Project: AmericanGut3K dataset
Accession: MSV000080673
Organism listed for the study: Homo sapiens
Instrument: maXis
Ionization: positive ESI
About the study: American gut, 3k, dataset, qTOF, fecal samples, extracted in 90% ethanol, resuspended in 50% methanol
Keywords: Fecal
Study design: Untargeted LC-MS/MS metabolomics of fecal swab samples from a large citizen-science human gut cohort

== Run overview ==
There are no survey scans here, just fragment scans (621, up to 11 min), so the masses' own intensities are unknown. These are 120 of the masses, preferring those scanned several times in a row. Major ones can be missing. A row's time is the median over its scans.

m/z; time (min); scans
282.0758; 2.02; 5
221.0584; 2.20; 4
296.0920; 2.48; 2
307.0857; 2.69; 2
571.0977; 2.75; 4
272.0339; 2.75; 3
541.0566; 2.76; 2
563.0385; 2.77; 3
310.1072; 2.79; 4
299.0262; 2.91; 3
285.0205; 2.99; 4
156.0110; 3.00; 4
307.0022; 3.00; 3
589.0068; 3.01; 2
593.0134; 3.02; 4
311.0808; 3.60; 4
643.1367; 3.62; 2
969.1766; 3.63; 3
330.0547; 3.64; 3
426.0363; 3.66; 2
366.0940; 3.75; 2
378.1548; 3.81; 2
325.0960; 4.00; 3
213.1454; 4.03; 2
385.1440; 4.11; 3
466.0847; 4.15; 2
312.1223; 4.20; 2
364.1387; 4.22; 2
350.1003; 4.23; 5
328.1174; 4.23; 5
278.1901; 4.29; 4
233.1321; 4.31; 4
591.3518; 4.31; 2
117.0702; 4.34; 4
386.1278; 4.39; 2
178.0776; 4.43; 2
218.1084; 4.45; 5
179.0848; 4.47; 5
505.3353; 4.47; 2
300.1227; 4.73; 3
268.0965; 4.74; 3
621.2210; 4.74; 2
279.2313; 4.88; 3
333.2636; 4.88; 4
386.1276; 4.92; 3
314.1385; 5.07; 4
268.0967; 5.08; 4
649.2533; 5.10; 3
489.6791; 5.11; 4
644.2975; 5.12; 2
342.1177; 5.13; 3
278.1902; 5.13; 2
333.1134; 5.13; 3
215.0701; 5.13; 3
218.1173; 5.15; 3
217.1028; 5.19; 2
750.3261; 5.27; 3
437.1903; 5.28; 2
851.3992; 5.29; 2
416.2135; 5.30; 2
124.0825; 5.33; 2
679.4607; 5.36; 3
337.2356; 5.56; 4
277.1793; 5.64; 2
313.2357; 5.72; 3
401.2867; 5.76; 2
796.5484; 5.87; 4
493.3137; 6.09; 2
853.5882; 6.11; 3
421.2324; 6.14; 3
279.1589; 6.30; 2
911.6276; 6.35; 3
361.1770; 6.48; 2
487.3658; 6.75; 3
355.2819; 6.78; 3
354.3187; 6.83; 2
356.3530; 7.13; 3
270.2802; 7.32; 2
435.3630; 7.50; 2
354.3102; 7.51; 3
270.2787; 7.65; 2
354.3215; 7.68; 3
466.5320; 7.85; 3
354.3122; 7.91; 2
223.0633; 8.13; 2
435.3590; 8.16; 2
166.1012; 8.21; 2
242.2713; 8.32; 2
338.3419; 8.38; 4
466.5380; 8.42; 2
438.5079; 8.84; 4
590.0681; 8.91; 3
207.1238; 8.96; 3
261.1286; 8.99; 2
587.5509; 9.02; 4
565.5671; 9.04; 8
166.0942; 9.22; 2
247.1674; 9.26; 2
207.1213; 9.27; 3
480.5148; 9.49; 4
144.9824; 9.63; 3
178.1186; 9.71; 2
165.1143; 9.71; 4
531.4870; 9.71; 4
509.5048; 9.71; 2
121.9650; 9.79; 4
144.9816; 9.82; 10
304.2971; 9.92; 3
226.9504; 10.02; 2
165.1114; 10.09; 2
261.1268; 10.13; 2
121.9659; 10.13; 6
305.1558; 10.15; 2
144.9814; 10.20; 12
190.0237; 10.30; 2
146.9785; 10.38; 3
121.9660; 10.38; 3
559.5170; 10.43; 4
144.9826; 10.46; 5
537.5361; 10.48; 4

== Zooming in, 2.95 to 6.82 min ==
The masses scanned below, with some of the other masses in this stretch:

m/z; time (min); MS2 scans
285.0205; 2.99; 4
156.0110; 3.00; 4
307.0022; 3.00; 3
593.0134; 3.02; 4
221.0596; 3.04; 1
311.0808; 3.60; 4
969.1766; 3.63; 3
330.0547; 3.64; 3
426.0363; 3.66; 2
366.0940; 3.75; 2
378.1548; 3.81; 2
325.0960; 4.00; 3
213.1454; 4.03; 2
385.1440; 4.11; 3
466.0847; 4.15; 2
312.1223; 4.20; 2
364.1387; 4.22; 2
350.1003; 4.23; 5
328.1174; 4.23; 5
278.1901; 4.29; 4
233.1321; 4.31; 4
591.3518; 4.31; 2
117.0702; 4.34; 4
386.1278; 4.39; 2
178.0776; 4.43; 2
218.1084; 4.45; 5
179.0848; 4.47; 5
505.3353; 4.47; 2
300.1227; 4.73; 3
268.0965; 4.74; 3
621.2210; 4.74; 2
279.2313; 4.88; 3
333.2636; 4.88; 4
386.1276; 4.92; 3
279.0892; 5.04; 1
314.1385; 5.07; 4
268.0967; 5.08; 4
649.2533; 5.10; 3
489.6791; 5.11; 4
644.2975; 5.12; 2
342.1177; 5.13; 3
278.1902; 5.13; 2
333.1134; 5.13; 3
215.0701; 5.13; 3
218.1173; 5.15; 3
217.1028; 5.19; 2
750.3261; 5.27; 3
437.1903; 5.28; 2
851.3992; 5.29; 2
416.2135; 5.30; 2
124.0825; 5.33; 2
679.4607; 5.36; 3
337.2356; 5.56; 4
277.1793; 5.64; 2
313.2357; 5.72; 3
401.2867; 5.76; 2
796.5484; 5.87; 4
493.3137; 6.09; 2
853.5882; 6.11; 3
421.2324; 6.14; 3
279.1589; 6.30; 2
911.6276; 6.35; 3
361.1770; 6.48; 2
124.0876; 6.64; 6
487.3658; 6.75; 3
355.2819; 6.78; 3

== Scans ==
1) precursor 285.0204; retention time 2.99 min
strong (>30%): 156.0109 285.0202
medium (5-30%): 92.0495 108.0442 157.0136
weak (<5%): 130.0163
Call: Sulfachloropyridazine, Nc1ccc(S(=O)(=O)Nc2ccc(Cl)nn2)cc1; C10H9ClN4O2S, [M+H]+. No standard was run. (p = 0.91). Class: Benzene and substituted derivatives.
Peak assignments:
  92.0495: C6H6N+ (loss of C4H4ClN3O2S)
  108.0442: C6H6NO+ (loss of C4H4ClN3OS)
  156.0109: C6H6NO2S+ (loss of C4H4ClN3)
  285.0202: C10H10ClN4O2S+ precursor
Chance of each structure for C10H9ClN4O2S [M+H]+:
  Sulfachloropyridazine, Nc1ccc(S(=O)(=O)Nc2ccc(Cl)nn2)cc1 91%
  Sulfaclozine, Nc1ccc(S(=O)(=O)Nc2cncc(Cl)n2)cc1 4%
  not listed 5%

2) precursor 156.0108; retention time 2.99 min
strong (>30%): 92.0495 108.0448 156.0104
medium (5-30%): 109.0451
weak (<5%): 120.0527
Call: Likely Sulfanilic acid, Nc1ccc(S(=O)(=O)O)cc1 (C6H7NO3S, [M+H-H2O]+). (p = 0.86).
Peak assignments:
  92.0495: C6H6N+ (loss of O2S)
  108.0448: C6H6NO+ (loss of OS)
  156.0104: C6H6NO2S+ precursor
Chance of each structure for C6H7NO3S [M+H-H2O]+:
  Sulfanilic acid, Nc1ccc(S(=O)(=O)O)cc1 86%
  not listed 14%

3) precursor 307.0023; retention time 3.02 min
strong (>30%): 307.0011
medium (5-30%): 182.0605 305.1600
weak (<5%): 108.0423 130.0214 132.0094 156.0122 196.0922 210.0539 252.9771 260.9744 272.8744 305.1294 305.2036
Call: Appears at about the same time as scan 1, and the two masses fit one molecule, C10H9ClN4O2S, as [M+H]+ there and [M+Na]+ here. That would make the ion C10H9ClN4NaO2S+.

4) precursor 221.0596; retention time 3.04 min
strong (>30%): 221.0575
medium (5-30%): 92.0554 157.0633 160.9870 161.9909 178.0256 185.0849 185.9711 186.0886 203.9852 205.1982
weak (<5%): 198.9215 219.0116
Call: Best ion formula, uncertain: C10H10ClN4+. This scan alone may not settle the call.

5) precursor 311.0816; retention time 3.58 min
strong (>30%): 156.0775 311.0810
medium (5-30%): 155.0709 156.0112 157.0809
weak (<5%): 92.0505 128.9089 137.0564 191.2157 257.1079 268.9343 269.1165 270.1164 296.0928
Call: [M+H]+ of C12H14N4O4S; probably Sulfadimethoxine, COc1cc(NS(=O)(=O)c2ccc(N)cc2)nc(OC)n1 or a near isomer. (p = 0.89). Class: Benzene and substituted derivatives.
Peak assignments:
  137.0564: C3H9N2O4+ (loss of C9H6N2S)
  155.0709: C8H11O3+ (loss of C4H4N4OS)
  156.0112: C6H6NO2S+ (loss of C6H9N3O2)
  311.0810: C12H15N4O4S+ precursor
Chance of each structure for C12H14N4O4S [M+H]+:
  Sulfadimethoxine, COc1cc(NS(=O)(=O)c2ccc(N)cc2)nc(OC)n1 39%
  Sulfadoxine, COc1ncnc(NS(=O)(=O)c2ccc(N)cc2)c1OC 38%
  sulphamoprine, COc1cc(OC)nc(NS(=O)(=O)c2ccc(N)cc2)n1 7%
  not listed 16%

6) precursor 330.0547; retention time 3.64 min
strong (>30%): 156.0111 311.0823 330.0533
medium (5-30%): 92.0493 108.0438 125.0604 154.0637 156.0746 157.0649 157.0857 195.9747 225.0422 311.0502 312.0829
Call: Low-mass fragments fit 125.0604 C7H9O2+, 92.0493 C6H6N+.

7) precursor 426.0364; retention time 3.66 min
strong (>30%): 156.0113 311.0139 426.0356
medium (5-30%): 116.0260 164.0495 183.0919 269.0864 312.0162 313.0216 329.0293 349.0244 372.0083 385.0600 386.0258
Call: Best ion formula, uncertain: C15H16N5O4S3+. This scan alone may not settle the call. (p = 0.58).
Peak assignments:
  156.0113: C6H6NO2S+
  183.0919: C12H11N2+
  269.0864: C14H13N4S+ (loss of CH3NO4S2)
  311.0139: C12H11N2O4S2+ (loss of C3H5N3S)
  313.0216: C14H9N4OS2+
  349.0244: C14H13N4OS3+ (loss of CH3NO3)
  426.0356: C15H16N5O4S3+ precursor
Chance of each structure for C15H15N5O4S3 [M+H]+:
  Cc1nnc(NS(=O)(=O)c2ccc(NS(=O)(=O)c3ccc(N)cc3)cc2)s1 (in silico) 12%
  not listed 88%

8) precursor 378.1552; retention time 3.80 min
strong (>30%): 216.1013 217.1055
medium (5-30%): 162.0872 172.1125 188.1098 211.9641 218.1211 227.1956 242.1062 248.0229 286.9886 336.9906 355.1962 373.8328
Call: C19H24NO7+; most likely C19H23NO7 as [M+H]+. No structure assigned.

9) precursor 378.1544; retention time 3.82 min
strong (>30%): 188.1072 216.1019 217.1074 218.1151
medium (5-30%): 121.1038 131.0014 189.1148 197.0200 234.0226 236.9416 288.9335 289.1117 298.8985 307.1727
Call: C19H24NO7+; most likely C19H23NO7 as [M+H]+. No structure assigned. (p = 0.78).
Peak assignments:
  188.1072: C12H14NO+ (loss of C7H10O6)
  216.1019: C13H14NO2+ (loss of C6H10O5)

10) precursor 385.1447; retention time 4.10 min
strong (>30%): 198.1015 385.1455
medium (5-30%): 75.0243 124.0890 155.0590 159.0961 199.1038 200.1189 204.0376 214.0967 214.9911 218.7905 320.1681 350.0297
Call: Best ion formula, uncertain: C18H21N6O2S+. This scan alone may not settle the call.

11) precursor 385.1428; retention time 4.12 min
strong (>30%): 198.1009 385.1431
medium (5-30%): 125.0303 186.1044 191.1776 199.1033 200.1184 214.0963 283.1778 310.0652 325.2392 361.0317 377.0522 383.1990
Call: Best ion formula, uncertain: C18H21N6O2S+. This scan alone may not settle the call.

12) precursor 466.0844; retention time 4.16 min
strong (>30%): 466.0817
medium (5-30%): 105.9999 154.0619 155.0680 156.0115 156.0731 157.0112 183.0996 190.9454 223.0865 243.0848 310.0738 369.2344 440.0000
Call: Best ion formula, uncertain: C18H20N5O6S2+. (p = 0.57).
Peak assignments:
  154.0619: C8H10O3+•
  155.0680: C6H9N3O2+•
  156.0115: C6H6NO2S+
  183.0996: C8H13N3O2+•
  190.9454: C5H3O4S2+
  466.0817: C18H20N5O6S2+ precursor
Chance of each structure for C18H19N5O6S2 [M+H]+:
  COc1cc(NS(=O)(=O)c2ccc(NS(=O)(=O)c3ccc(N)cc3)cc2)nc(OC)n1 15%
  COc1ncnc(NS(=O)(=O)c2ccc(NS(=O)(=O)c3ccc(N)cc3)cc2)c1OC 8%
  not listed 77%

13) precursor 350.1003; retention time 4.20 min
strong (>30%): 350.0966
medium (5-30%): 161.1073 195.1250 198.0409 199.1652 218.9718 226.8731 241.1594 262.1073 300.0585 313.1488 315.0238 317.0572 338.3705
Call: Best ion formula, uncertain: C18H17NNaO5+. This scan alone may not settle the call.

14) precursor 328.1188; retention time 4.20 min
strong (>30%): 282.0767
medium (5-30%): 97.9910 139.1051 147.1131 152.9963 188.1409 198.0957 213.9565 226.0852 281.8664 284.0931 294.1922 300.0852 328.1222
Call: C18H18NO5+; most likely C18H17NO5 as [M+H]+. No structure assigned. This scan alone may not settle the call. (p = 0.78).
Peak assignments:
  226.0852: C14H12NO2+ (loss of C4H6O3)
  282.0767: C16H12NO4+ (loss of C2H6O)
  300.0852: C16H14NO5+ (loss of C2H4)

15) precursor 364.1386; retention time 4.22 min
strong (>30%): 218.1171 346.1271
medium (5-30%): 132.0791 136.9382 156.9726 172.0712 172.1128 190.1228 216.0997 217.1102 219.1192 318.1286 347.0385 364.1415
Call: Losses from the precursor: H2O to 346.1271. Low-mass fragments fit 172.1128 C12H14N+.

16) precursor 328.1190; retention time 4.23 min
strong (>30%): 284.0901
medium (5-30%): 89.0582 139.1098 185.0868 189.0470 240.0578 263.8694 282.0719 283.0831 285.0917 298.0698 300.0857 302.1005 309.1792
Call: C18H18NO5+; most likely C18H17NO5 as [M+H]+. No structure assigned. This scan alone may not settle the call. (p = 0.72).
Peak assignments:
  283.0831: C16H13NO4+•
  284.0901: C16H14NO4+ (loss of C2H4O)
  298.0698: C16H12NO5+ (loss of C2H6)
  300.0857: C16H14NO5+ (loss of C2H4)
  302.1005: C16H16NO5+ (loss of C2H2)

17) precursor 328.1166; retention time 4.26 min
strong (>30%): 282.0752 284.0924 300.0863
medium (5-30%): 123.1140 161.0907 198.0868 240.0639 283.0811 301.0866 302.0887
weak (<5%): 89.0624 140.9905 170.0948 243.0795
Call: Best ion formula, uncertain: C18H18NO5+. This scan alone may not settle the call. (p = 0.74).
Peak assignments:
  240.0639: C14H10NO3+ (loss of C4H8O2)
  282.0752: C16H12NO4+ (loss of C2H6O)
  284.0924: C16H14NO4+ (loss of C2H4O)
  300.0863: C16H14NO5+ (loss of C2H4)

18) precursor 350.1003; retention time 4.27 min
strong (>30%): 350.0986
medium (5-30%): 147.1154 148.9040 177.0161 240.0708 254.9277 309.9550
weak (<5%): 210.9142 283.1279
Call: Elutes with scan 14, and the two masses fit one molecule, C18H17NO5, as [M+H]+ there and [M+Na]+ here. The ion is then C18H17NNaO5+.

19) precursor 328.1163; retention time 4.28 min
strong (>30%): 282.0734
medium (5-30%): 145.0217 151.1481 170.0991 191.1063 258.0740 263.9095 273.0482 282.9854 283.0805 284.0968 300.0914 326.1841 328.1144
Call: Best ion formula, uncertain: C18H18NO5+. This scan alone may not settle the call.

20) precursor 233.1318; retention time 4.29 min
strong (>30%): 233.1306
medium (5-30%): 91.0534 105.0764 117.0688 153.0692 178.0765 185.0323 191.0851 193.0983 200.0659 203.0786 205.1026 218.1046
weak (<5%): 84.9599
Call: Best ion formula, uncertain: C18H17+.

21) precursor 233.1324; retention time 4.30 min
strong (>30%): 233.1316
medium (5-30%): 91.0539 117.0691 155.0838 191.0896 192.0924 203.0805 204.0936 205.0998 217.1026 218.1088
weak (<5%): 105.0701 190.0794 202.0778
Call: The ion is C18H17+.

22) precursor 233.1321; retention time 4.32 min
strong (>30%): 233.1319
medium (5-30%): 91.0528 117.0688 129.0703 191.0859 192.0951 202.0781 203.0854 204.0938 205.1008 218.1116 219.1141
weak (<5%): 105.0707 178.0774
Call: The ion is C18H17+. (p = 1.00). Class: Dibenzocycloheptenes.
Peak assignments:
  105.0707: C8H9+ (loss of C10H8)
  117.0688: C9H9+ (loss of C9H8)
  129.0703: C10H9+ (loss of C8H8)
  178.0774: C14H10+•
  191.0859: C15H11+ (loss of C3H6)
  203.0854: C16H11+ (loss of C2H6)
  204.0938: C16H12+•
  205.1008: C16H13+ (loss of C2H4)
  233.1319: C18H17+ precursor

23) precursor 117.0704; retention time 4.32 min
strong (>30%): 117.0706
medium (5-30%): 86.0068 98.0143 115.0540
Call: Best ion formula, uncertain: C9H9+. This scan alone may not settle the call.

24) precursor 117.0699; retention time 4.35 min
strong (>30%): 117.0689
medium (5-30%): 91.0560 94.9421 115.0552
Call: Best ion formula, uncertain: C9H9+. This scan alone may not settle the call.

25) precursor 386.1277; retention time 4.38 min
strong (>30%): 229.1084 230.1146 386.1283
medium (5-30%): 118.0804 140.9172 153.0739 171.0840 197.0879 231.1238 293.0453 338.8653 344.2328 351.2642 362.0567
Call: Best ion formula, uncertain: C18H20N5O3S+. This scan alone may not settle the call. (p = 0.67).
Peak assignments:
  153.0739: C9H13S+
  171.0840: C9H15OS+
  229.1084: C12H13N4O+ (loss of C6H7NO2S)
  231.1238: C12H15N4O+ (loss of C6H5NO2S)
  386.1283: C18H20N5O3S+ precursor

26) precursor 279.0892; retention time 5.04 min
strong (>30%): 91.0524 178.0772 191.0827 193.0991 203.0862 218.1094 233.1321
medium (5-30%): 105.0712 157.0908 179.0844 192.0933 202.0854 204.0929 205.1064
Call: No annotation.

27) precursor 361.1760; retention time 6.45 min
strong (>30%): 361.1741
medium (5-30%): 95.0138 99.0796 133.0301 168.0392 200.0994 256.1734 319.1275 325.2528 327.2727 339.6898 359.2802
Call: Best ion formula, uncertain: C19H25N2O5+.

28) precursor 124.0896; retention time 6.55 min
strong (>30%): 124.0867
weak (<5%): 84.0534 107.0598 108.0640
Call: C6H10N3+; most likely C6H9N3 as [M+H]+. No structure assigned.

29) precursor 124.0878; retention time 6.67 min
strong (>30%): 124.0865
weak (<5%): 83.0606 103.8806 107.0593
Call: Best ion formula, uncertain: C6H10N3+. This scan alone may not settle the call. (p = 0.87).
Peak assignments:
  83.0606: C4H7N2+ (loss of C2H3N)
  107.0593: C6H7N2+ (loss of NH3)
  124.0865: C6H10N3+ precursor

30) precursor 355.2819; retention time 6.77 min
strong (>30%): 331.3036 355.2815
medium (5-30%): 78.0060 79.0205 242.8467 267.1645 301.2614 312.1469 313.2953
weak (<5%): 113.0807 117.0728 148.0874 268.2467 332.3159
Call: Best ion formula, uncertain: C21H39O4+. This scan alone may not settle the call.

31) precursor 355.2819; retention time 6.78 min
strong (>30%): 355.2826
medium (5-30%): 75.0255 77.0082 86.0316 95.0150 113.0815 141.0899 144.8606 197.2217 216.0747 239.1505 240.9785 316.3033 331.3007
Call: Best ion formula, uncertain: C21H39O4+. This scan alone may not settle the call.

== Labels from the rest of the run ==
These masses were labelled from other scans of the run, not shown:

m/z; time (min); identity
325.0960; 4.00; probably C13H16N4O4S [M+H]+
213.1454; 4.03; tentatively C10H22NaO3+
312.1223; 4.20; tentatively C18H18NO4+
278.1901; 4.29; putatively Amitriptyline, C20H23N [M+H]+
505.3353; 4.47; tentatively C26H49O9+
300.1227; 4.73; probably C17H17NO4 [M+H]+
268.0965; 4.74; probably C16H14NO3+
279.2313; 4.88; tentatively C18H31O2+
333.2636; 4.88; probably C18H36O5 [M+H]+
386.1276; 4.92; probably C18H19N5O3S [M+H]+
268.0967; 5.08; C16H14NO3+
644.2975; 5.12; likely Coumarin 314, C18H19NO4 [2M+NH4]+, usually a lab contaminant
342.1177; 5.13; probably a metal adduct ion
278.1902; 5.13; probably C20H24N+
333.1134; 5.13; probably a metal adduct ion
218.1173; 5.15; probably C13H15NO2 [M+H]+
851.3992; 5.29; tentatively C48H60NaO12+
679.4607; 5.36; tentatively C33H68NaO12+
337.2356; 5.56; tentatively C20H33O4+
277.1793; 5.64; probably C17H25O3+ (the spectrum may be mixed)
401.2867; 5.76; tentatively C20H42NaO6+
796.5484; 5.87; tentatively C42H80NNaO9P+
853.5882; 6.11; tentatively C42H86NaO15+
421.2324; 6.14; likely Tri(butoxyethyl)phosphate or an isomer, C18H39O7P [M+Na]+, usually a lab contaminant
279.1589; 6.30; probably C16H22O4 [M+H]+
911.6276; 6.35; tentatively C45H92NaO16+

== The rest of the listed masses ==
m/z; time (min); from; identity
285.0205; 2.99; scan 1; Sulfachloropyridazine, C10H9ClN4O2S [M+H]+, often an added standard
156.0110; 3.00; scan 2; likely Sulfanilic acid, C6H7NO3S [M+H-H2O]+, usually a lab contaminant
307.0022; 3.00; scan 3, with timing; probably [M+Na]+ of the molecule that gives 285.0205 (Sulfachloropyridazine), often an added standard
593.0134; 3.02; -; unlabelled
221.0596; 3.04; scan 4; tentatively C10H10ClN4+
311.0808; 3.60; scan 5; likely Sulfadimethoxine or an isomer, C12H14N4O4S [M+H]+, often an added standard
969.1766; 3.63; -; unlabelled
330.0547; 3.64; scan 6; unlabelled
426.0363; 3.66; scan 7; tentatively C15H16N5O4S3+
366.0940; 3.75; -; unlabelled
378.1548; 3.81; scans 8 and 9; probably C19H23NO7 [M+H]+
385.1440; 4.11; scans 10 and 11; tentatively C18H21N6O2S+
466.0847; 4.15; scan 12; tentatively C18H20N5O6S2+
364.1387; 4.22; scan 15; unlabelled
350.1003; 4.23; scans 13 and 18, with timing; probably [M+Na]+ of the molecule that gives 328.1174 (C18H17NO5)
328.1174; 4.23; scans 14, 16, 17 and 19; probably C18H17NO5 [M+H]+
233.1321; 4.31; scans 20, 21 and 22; tentatively C18H17+
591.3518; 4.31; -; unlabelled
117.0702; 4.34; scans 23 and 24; tentatively C9H9+
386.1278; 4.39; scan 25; tentatively C18H20N5O3S+
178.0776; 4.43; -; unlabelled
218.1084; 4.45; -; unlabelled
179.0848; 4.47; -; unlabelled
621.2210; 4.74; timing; probably [2M+Na]+ of the molecule that gives 300.1227 (C17H17NO4)
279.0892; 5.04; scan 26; unlabelled
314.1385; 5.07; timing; probably [M+H]+ of the molecule that gives 644.2975 (likely Coumarin 314), usually a lab contaminant
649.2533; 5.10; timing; probably [2M+Na]+ of the molecule that gives 644.2975 (likely Coumarin 314), usually a lab contaminant
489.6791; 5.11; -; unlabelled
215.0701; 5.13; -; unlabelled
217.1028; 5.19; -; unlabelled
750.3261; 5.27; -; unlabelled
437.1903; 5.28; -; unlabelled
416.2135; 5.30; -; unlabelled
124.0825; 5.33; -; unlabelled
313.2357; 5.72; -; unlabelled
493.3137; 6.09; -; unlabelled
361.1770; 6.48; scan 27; tentatively C19H25N2O5+
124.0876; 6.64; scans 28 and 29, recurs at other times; probably C6H9N3 [M+H]+ (perhaps background, or a peak's tail)
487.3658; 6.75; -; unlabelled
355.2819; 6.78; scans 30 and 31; tentatively C21H39O4+

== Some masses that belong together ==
- At 2.99 min, 2 masses probably come from one molecule, Sulfachloropyridazine (C10H9ClN4O2S), often an added standard: 285.0205 [M+H]+ and 307.0022 [M+Na]+.
- At 4.23 min, 2 masses probably come from one molecule, C18H17NO5: 328.1174 [M+H]+ and 350.1003 [M+Na]+.
- At 4.73 min, 2 masses probably come from one molecule, C17H17NO4: 300.1227 [M+H]+ and 621.2210 [2M+Na]+.
- At 5.12 min, 3 masses probably come from one molecule, likely Coumarin 314 (C18H19NO4), usually a lab contaminant: 644.2975 [2M+NH4]+, 314.1385 [M+H]+ and 649.2533 [2M+Na]+.